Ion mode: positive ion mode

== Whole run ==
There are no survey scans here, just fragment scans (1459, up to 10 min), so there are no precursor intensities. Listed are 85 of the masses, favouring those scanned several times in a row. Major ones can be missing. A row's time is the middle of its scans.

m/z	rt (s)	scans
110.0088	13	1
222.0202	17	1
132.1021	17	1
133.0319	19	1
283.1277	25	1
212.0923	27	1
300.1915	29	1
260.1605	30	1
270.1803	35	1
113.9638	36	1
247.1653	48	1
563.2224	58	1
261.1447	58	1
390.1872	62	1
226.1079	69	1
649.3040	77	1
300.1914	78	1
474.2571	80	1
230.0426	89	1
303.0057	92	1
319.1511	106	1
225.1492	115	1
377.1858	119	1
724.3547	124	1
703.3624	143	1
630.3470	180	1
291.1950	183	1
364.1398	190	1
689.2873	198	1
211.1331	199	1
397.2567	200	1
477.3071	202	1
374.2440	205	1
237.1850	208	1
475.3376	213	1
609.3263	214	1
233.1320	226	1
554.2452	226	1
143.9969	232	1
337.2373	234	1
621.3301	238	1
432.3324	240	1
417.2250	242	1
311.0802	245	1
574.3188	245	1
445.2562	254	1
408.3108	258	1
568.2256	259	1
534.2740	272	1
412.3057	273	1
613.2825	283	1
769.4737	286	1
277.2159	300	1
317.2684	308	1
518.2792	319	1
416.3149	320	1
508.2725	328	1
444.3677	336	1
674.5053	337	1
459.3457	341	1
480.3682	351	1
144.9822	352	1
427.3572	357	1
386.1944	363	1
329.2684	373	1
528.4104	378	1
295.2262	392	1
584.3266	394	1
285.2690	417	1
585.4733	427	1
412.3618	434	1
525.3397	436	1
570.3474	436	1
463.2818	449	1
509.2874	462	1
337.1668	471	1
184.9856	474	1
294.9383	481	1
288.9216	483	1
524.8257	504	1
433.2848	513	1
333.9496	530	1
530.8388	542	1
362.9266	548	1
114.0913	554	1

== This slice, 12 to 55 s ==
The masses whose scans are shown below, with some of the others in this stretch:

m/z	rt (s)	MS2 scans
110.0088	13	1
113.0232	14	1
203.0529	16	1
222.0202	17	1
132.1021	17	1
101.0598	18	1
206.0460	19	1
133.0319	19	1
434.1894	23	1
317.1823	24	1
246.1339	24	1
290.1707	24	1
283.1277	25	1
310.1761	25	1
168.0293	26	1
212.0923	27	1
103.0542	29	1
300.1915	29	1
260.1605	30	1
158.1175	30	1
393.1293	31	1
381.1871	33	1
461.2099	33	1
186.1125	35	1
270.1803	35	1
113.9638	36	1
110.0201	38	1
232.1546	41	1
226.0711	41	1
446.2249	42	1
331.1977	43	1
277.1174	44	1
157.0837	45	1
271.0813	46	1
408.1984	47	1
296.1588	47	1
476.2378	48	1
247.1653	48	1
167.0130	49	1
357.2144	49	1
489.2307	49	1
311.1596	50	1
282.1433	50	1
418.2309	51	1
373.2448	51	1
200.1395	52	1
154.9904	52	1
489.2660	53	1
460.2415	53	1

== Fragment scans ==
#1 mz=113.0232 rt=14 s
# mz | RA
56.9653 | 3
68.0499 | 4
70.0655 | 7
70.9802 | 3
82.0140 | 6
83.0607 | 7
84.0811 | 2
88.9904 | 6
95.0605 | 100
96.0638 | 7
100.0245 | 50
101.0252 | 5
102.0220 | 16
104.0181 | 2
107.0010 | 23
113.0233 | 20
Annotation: Unassigned.

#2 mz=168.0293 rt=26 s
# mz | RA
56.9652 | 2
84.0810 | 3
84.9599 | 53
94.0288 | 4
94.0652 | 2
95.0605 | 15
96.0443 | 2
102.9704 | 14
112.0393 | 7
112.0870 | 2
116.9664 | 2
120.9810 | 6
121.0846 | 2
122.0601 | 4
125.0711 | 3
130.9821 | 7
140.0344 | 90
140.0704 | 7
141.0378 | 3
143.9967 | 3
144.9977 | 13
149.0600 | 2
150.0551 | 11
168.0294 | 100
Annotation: [M+H]+ of C7H5NO4; best candidate, uncertain: 2,6-Pyridinedicarboxylic acid, O=C(O)c1cccc(C(=O)O)n1.

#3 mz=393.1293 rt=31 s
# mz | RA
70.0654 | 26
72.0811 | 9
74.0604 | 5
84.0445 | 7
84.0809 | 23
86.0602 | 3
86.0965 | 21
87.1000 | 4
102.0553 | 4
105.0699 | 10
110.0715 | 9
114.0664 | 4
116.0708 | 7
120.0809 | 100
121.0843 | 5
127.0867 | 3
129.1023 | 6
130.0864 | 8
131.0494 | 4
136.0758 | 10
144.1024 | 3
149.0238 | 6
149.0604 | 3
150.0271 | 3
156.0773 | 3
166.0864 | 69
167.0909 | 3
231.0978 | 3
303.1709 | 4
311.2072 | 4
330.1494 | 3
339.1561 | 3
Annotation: Fragments with one fitting formula: 120.0809 C8H10N+, 116.0708 C5H10NO2+, 105.0699 C8H9+, 86.0965 C5H12N+, 84.0809 C5H10N+, 84.0445 C4H6NO+, 74.0604 C3H8NO+, 72.0811 C4H10N+, 70.0654 C4H8N+.

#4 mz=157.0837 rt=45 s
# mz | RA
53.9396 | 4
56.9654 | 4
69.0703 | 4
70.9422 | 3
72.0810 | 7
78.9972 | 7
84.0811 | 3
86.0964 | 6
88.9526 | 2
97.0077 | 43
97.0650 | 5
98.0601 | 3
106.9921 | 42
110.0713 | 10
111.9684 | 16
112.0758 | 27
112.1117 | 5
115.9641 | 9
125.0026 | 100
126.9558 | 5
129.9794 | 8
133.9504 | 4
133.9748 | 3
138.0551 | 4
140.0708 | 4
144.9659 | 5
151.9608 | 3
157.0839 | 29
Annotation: Ion formula C6H14NaO3+; adduct and structure open. This ion alone may not settle the call. Some main peaks are unassigned, so the spectrum may be mixed.

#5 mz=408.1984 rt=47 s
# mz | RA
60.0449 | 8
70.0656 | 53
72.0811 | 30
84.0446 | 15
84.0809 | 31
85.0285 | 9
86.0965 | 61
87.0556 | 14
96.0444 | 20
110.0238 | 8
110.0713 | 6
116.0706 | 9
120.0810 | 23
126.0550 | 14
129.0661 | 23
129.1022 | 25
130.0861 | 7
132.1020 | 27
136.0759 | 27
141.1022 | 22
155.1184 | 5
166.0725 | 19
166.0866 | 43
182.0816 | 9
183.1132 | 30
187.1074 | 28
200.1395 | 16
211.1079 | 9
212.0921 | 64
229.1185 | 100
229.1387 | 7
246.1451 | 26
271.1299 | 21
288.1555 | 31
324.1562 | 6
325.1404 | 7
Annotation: Ion C16H30N3O9+, likely [M+H]+ of C16H29N3O9; structure open. Estimated probability 0.75.
Peaks:
60.0449 = C2H6NO+
70.0656 = C4H8N+
72.0811 = C4H10N+
84.0446 = C4H6NO+
84.0809 = C5H10N+
85.0285 = C4H5O2+
86.0965 = C5H12N+
87.0556 = C3H7N2O+
96.0444 = C5H6NO+
110.0238 = C5H4NO2+
110.0713 = C5H8N3+
116.0706 = C5H10NO2+
120.0810 = C8H10N+
126.0550 = C6H8NO2+
129.0661 = C5H9N2O2+
129.1022 = C6H13N2O+
130.0861 = C6H12NO2+
132.1020 = C6H14NO2+
136.0759 = C8H10NO+
141.1022 = C7H13N2O+
155.1184 = C8H15N2O+
166.0866 = C9H12NO2+
182.0816 = C9H12NO3+
183.1132 = C9H15N2O2+
187.1074 = C8H15N2O3+
200.1395 = C9H18N3O2+
211.1079 = C10H15N2O3+
212.0921 = C10H14NO4+
229.1185 = C10H17N2O4+
246.1451 = C10H20N3O4+
271.1299 = C12H19N2O5+
288.1555 = C12H22N3O5+
324.1562 = C15H22N3O5+
325.1404 = C15H21N2O6+

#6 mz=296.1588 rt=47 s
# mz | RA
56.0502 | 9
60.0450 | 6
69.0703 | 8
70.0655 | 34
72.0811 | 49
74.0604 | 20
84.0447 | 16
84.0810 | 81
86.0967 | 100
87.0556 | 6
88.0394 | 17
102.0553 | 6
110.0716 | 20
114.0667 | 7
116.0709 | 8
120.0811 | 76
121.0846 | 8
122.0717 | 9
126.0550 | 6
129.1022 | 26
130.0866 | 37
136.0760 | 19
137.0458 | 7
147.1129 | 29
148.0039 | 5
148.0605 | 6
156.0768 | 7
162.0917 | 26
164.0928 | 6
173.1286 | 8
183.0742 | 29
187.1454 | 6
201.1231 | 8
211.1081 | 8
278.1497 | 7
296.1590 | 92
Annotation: Ion C12H23N3NaO4+, likely [M+Na]+ of C12H23N3O4; structure open. Estimated probability 0.71.
Peaks:
56.0502 = C3H6N+
60.0450 = C2H6NO+
69.0703 = C5H9+
70.0655 = C4H8N+
72.0811 = C4H10N+
74.0604 = C3H8NO+
84.0447 = C4H6NO+
84.0810 = C5H10N+
86.0967 = C5H12N+
87.0556 = C3H7N2O+
88.0394 = C3H6NO2+
102.0553 = C4H8NO2+
110.0716 = C5H8N3+
114.0667 = C4H8N3O+
116.0709 = C5H10NO2+
120.0811 = C8H10N+
122.0717 = C6H8N3+
126.0550 = C6H8NO2+
129.1022 = C6H13N2O+
130.0866 = C6H12NO2+
136.0760 = C8H10NO+
147.1129 = C6H15N2O2+
148.0605 = C5H10NO4+
156.0768 = C6H10N3O2+
162.0917 = C10H12NO+
164.0928 = C6H14NO4+
173.1286 = C8H17N2O2+
183.0742 = C6H12N2NaO3+
187.1454 = C9H19N2O2+
201.1231 = C9H17N2O3+ (loss of C3H6NNaO)
211.1081 = C10H15N2O3+
296.1590 = C12H23N3NaO4+ precursor

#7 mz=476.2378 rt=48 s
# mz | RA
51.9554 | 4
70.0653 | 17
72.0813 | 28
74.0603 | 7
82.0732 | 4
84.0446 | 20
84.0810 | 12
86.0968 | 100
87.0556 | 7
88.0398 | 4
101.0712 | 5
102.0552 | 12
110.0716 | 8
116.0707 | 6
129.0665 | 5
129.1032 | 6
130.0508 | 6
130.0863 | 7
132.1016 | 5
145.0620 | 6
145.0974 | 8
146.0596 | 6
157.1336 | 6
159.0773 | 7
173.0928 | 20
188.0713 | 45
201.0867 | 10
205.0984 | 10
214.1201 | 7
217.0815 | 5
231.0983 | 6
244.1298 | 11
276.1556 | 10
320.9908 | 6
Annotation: Tentative composition C19H34N5O9+. Estimated probability 0.82.
Peaks:
70.0653 = C4H8N+
72.0813 = C4H10N+
74.0603 = C3H8NO+
84.0446 = C4H6NO+
84.0810 = C5H10N+
86.0968 = C5H12N+
87.0556 = C3H7N2O+
88.0398 = C3H6NO2+
101.0712 = C4H9N2O+
102.0552 = C4H8NO2+
110.0716 = C5H8N3+
116.0707 = C5H10NO2+
129.0665 = C5H9N2O2+
129.1032 = C6H13N2O+
130.0508 = C5H8NO3+
130.0863 = C6H12NO2+
132.1016 = C6H14NO2+
145.0974 = C6H13N2O2+
146.0596 = C9H8NO+
157.1336 = C8H17N2O+
159.0773 = C6H11N2O3+
173.0928 = C7H13N2O3+
188.0713 = C11H10NO2+
201.0867 = C8H13N2O4+
205.0984 = C11H13N2O2+
217.0815 = C8H13N2O5+
231.0983 = C9H15N2O5+
244.1298 = C10H18N3O4+
276.1556 = C11H22N3O5+

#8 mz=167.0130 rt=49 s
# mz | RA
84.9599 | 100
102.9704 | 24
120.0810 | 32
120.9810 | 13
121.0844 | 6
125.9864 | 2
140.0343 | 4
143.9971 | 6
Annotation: Reads as calcium adduct ion (CaC5H7N2O2+). Estimated probability 0.86.

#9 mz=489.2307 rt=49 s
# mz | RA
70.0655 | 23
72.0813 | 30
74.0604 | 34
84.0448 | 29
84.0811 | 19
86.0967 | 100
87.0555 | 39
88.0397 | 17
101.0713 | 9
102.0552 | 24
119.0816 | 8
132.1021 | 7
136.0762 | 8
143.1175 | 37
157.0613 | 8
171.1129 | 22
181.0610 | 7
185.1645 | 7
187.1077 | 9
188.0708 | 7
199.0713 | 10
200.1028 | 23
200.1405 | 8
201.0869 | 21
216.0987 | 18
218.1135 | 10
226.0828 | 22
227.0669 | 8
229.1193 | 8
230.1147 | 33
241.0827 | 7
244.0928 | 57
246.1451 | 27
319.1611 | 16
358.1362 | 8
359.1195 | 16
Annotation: Tentatively CCC(C)C(NC(=O)C(CC(N)=O)NC(=O)C(CCC(=O)O)NC(=O)C(N)CC(N)=O)C(=O)O or a related isomer (C19H32N6O9, [M+H]+). Estimated probability 0.51. Likely class: Polypeptides.
Peaks:
70.0655 = C4H8N+
72.0813 = C4H10N+
74.0604 = C3H8NO+
84.0448 = C4H6NO+
84.0811 = C5H10N+
86.0967 = C5H12N+
87.0555 = C3H7N2O+
88.0397 = C3H6NO2+
101.0713 = C4H9N2O+
102.0552 = C4H8NO2+
119.0816 = C4H11N2O2+
132.1021 = C6H14NO2+
136.0762 = C8H10NO+
143.1175 = C7H15N2O+
157.0613 = C6H9N2O3+
171.1129 = C8H15N2O2+
181.0610 = C8H9N2O3+
185.1645 = C10H21N2O+
187.1077 = C8H15N2O3+
188.0708 = C11H10NO2+
199.0713 = C8H11N2O4+
200.1028 = C8H14N3O3+
200.1405 = C9H18N3O2+
201.0869 = C8H13N2O4+
216.0987 = C8H14N3O4+
218.1135 = C8H16N3O4+
226.0828 = C9H12N3O4+
230.1147 = C9H16N3O4+
244.0928 = C9H14N3O5+
246.1451 = C10H20N3O4+
319.1611 = C12H23N4O6+
358.1362 = C13H20N5O7+
359.1195 = C13H19N4O8+
Chance of each structure for C19H32N6O9 [M+H]+:
CCC(C)C(NC(=O)C(CC(N)=O)NC(=O)C(CCC(=O)O)NC(=O)C(N)CC(N)=O)C(=O)O 19%
CC(C)CC(NC(=O)C(CC(N)=O)NC(=O)C(CCC(=O)O)NC(=O)C(N)CC(N)=O)C(=O)O (in silico) 5%
other 76%

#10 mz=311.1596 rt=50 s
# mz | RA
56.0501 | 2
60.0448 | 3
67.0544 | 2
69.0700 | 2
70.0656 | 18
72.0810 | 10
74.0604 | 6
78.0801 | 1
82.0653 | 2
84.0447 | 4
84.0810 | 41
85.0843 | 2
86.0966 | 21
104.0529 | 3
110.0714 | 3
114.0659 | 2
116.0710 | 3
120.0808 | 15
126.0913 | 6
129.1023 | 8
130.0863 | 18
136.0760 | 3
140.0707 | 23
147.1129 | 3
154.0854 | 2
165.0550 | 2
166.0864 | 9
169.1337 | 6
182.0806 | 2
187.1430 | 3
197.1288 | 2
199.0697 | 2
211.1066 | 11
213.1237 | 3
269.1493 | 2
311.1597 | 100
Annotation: Tentative composition C15H23N2O5+. Estimated probability 0.74.
Peaks:
56.0501 = C3H6N+
60.0448 = C2H6NO+
67.0544 = C5H7+
69.0700 = C5H9+
70.0656 = C4H8N+
72.0810 = C4H10N+
74.0604 = C3H8NO+
82.0653 = C5H8N+
84.0447 = C4H6NO+
84.0810 = C5H10N+
86.0966 = C5H12N+
116.0710 = C5H10NO2+
120.0808 = C8H10N+
126.0913 = C7H12NO+
129.1023 = C6H13N2O+
130.0863 = C6H12NO2+
136.0760 = C8H10NO+
140.0707 = C7H10NO2+
147.1129 = C6H15N2O2+
166.0864 = C9H12NO2+
169.1337 = C9H17N2O+
182.0806 = C9H12NO3+
197.1288 = C10H17N2O2+
213.1237 = C10H17N2O3+ (loss of C5H6O2)
269.1493 = C13H21N2O4+ (loss of C2H2O)
311.1597 = C15H23N2O5+ precursor

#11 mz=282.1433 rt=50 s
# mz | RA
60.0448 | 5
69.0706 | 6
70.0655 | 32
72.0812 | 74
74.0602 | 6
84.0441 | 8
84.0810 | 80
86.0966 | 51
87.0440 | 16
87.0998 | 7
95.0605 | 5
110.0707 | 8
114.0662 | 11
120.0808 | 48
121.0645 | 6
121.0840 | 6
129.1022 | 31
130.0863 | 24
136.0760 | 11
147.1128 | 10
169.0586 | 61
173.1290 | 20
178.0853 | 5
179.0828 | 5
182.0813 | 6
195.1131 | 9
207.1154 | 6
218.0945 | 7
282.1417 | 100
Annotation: Tentative composition C11H21N3NaO4+. This ion alone may not settle the call. Estimated probability 0.60.
Peaks:
60.0448 = C2H6NO+
69.0706 = C5H9+
70.0655 = C4H8N+
72.0812 = C4H10N+
74.0602 = C3H8NO+
84.0441 = C4H6NO+
84.0810 = C5H10N+
86.0966 = C5H12N+
87.0440 = C4H7O2+
95.0605 = C5H7N2+
110.0707 = C5H8N3+
114.0662 = C4H8N3O+
120.0808 = C8H10N+
121.0645 = C8H9O+
129.1022 = C6H13N2O+
130.0863 = C6H12NO2+
136.0760 = C8H10NO+
147.1128 = C6H15N2O2+
169.0586 = C5H10N2NaO3+
173.1290 = C8H17N2O2+
179.0828 = C9H11N2O2+
182.0813 = C9H12NO3+
195.1131 = C10H15N2O2+
282.1417 = C11H21N3NaO4+ precursor

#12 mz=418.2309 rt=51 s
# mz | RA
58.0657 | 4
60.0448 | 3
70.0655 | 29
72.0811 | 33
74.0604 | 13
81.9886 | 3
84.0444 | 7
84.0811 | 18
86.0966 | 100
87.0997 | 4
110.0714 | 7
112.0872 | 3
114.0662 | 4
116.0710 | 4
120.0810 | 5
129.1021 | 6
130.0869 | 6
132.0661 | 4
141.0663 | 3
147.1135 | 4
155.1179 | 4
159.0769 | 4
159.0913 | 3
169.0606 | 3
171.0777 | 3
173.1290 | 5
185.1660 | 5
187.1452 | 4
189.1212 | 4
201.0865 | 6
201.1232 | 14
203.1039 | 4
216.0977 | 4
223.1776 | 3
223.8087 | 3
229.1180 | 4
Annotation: Fragments with one fitting formula: 130.0869 C6H12NO2+, 110.0714 C5H8N3+, 86.0966 C5H12N+, 84.0811 C5H10N+, 84.0444 C4H6NO+, 74.0604 C3H8NO+, 72.0811 C4H10N+, 70.0655 C4H8N+.

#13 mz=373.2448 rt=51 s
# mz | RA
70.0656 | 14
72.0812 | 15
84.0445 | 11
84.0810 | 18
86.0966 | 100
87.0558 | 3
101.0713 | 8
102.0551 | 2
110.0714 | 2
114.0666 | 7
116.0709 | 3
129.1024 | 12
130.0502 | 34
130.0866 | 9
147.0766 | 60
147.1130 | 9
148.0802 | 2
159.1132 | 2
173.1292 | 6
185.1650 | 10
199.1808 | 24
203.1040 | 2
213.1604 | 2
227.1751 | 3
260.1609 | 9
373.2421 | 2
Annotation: Tentatively Ile-Ile-Gln, CCC(C)C(N)C(=O)NC(C(=O)NC(CCC(N)=O)C(=O)O)C(C)CC or a related isomer (C17H32N4O5, [M+H]+). Estimated probability 0.52.
Peaks:
70.0656 = C4H8N+
72.0812 = C4H10N+
84.0445 = C4H6NO+
84.0810 = C5H10N+
86.0966 = C5H12N+
101.0713 = C4H9N2O+
114.0666 = C4H8N3O+
129.1024 = C6H13N2O+
130.0502 = C5H8NO3+
130.0866 = C6H12NO2+
147.0766 = C5H11N2O3+
147.1130 = C6H15N2O2+
173.1292 = C8H17N2O2+
185.1650 = C10H21N2O+
199.1808 = C11H23N2O+
260.1609 = C11H22N3O4+
373.2421 = C17H33N4O5+ precursor
Chance of each structure for C17H32N4O5 [M+H]+:
Ile-Ile-Gln, CCC(C)C(N)C(=O)NC(C(=O)NC(CCC(N)=O)C(=O)O)C(C)CC 16%
Ile-Leu-Gln, CCC(C)C(N)C(=O)NC(CC(C)C)C(=O)NC(CCC(N)=O)C(=O)O 5%
Leu-Ile-Gln, CCC(C)C(NC(=O)C(N)CC(C)C)C(=O)NC(CCC(N)=O)C(=O)O 4%
Leu-Leu-Gln, CC(C)CC(N)C(=O)NC(CC(C)C)C(=O)NC(CCC(N)=O)C(=O)O 4%
other 71%

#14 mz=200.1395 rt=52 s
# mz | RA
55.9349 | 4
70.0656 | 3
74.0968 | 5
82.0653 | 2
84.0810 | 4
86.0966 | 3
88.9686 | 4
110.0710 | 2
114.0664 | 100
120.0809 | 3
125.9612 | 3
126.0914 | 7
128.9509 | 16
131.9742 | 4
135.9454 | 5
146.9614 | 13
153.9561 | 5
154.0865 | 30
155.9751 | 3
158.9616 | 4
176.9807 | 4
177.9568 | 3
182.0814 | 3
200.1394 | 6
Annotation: Tentative composition C9H18N3O2+. May be an in-source fragment. Estimated probability 0.80.
Peaks:
74.0968 = C4H12N+
114.0664 = C4H8N3O+ (loss of C5H10O)
126.0914 = C7H12NO+ (loss of C2H6N2O)
154.0865 = C8H12NO2+ (loss of CH6N2)
200.1394 = C9H18N3O2+ precursor

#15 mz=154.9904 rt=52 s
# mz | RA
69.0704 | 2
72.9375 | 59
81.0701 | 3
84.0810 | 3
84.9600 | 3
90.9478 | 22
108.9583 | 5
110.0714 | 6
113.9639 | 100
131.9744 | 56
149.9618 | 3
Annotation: Likely inorganic or metal-containing ion. Estimated probability 0.80.

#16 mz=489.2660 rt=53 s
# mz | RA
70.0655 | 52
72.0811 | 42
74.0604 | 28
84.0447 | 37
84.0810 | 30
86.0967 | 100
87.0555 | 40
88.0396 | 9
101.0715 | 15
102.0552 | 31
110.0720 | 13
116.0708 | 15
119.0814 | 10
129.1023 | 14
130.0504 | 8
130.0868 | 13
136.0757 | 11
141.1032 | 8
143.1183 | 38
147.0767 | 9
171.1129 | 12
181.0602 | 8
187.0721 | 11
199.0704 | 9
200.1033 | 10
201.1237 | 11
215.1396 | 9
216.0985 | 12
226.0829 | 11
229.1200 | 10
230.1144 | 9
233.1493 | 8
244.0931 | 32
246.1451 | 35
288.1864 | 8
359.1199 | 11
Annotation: Ion C20H37N6O8+, likely [M+H]+ of C20H36N6O8; structure open. This scan alone may not settle the call. Estimated probability 0.72.
Peaks:
70.0655 = C4H8N+
72.0811 = C4H10N+
74.0604 = C3H8NO+
84.0447 = C4H6NO+
84.0810 = C5H10N+
86.0967 = C5H12N+
87.0555 = C3H7N2O+
88.0396 = C3H6NO2+
101.0715 = C4H9N2O+
102.0552 = C4H8NO2+
110.0720 = C5H8N3+
116.0708 = C5H10NO2+
119.0814 = C4H11N2O2+
129.1023 = C6H13N2O+
130.0504 = C5H8NO3+
130.0868 = C6H12NO2+
136.0757 = C8H10NO+
141.1032 = C7H13N2O+
143.1183 = C7H15N2O+
147.0767 = C5H11N2O3+
171.1129 = C8H15N2O2+
181.0602 = C8H9N2O3+
200.1033 = C8H14N3O3+
201.1237 = C9H17N2O3+
215.1396 = C10H19N2O3+
216.0985 = C8H14N3O4+
226.0829 = C9H12N3O4+
229.1200 = C11H13N6+
230.1144 = C9H16N3O4+
233.1493 = C10H21N2O4+
244.0931 = C9H14N3O5+
246.1451 = C10H20N3O4+
359.1199 = C13H19N4O8+

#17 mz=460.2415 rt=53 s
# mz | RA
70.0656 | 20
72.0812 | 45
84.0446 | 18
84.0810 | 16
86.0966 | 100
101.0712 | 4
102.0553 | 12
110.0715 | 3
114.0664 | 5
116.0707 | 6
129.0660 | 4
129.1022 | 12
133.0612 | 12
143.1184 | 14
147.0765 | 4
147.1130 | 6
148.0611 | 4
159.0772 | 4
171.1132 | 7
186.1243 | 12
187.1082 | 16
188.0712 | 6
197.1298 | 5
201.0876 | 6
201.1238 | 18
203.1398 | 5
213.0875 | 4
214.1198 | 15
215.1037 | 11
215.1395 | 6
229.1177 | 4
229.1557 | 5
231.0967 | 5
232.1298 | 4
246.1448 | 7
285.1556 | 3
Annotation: Ion C19H34N5O8+, likely [M+H]+ of C19H33N5O8; structure open. Estimated probability 0.82.
Peaks:
70.0656 = C4H8N+
72.0812 = C4H10N+
84.0446 = C4H6NO+
84.0810 = C5H10N+
86.0966 = C5H12N+
101.0712 = C4H9N2O+
102.0553 = C4H8NO2+
114.0664 = C4H8N3O+
116.0707 = C5H10NO2+
129.0660 = C5H9N2O2+
129.1022 = C6H13N2O+
133.0612 = C4H9N2O3+
143.1184 = C7H15N2O+
147.0765 = C5H11N2O3+
147.1130 = C6H15N2O2+
159.0772 = C6H11N2O3+
171.1132 = C8H15N2O2+
186.1243 = C8H16N3O2+
187.1082 = C8H15N2O3+
188.0712 = C11H10NO2+
197.1298 = C10H17N2O2+
201.0876 = C8H13N2O4+
201.1238 = C9H17N2O3+
203.1398 = C9H19N2O3+
214.1198 = C9H16N3O3+
215.1037 = C9H15N2O4+
215.1395 = C10H19N2O3+
229.1177 = C10H17N2O4+
229.1557 = C11H21N2O3+
246.1448 = C10H20N3O4+

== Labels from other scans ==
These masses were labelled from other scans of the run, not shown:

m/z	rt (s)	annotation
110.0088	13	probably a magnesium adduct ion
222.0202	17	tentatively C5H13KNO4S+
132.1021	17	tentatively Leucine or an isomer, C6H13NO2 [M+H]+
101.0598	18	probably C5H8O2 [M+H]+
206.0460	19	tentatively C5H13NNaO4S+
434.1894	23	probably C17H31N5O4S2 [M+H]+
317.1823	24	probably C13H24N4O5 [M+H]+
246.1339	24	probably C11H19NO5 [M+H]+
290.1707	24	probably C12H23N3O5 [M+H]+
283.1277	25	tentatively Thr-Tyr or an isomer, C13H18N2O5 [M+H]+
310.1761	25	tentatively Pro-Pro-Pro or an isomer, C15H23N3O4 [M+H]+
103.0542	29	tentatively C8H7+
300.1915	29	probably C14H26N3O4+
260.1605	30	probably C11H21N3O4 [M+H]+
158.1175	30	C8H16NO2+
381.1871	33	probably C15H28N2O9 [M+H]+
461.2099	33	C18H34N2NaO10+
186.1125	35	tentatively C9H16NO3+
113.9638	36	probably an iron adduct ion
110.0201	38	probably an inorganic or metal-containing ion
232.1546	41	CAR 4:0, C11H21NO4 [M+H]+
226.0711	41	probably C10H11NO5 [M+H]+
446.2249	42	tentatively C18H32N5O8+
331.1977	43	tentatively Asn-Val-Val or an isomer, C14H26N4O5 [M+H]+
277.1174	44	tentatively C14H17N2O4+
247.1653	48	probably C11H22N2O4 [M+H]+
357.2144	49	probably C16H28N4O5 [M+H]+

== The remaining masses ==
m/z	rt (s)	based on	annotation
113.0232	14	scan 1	no label
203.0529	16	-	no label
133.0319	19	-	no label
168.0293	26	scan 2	tentatively 2,6-Pyridinedicarboxylic acid, C7H5NO4 [M+H]+
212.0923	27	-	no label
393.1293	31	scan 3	no label
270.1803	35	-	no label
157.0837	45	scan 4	probably C6H14NaO3+ (the spectrum may be mixed)
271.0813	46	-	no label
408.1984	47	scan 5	probably C16H29N3O9 [M+H]+
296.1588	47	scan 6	probably C12H23N3O4 [M+Na]+
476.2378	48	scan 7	tentatively C19H34N5O9+
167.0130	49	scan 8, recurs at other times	probably a calcium adduct ion (perhaps background, or a peak's tail)
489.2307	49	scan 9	tentatively CCC(C)C(NC(=O)C(CC(N)=O)NC(=O)C(CCC(=O)O)NC(=O)C(N)CC(N)=O)C(=O)O or an isomer, C19H32N6O9 [M+H]+
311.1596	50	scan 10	tentatively C15H23N2O5+
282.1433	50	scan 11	tentatively C11H21N3NaO4+
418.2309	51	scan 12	no label
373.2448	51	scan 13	tentatively Ile-Ile-Gln or an isomer, C17H32N4O5 [M+H]+
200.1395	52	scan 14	tentatively C9H18N3O2+
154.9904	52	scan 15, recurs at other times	probably an inorganic or metal-containing ion (perhaps background, or a peak's tail)
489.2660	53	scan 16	probably C20H36N6O8 [M+H]+
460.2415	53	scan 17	probably C19H33N5O8 [M+H]+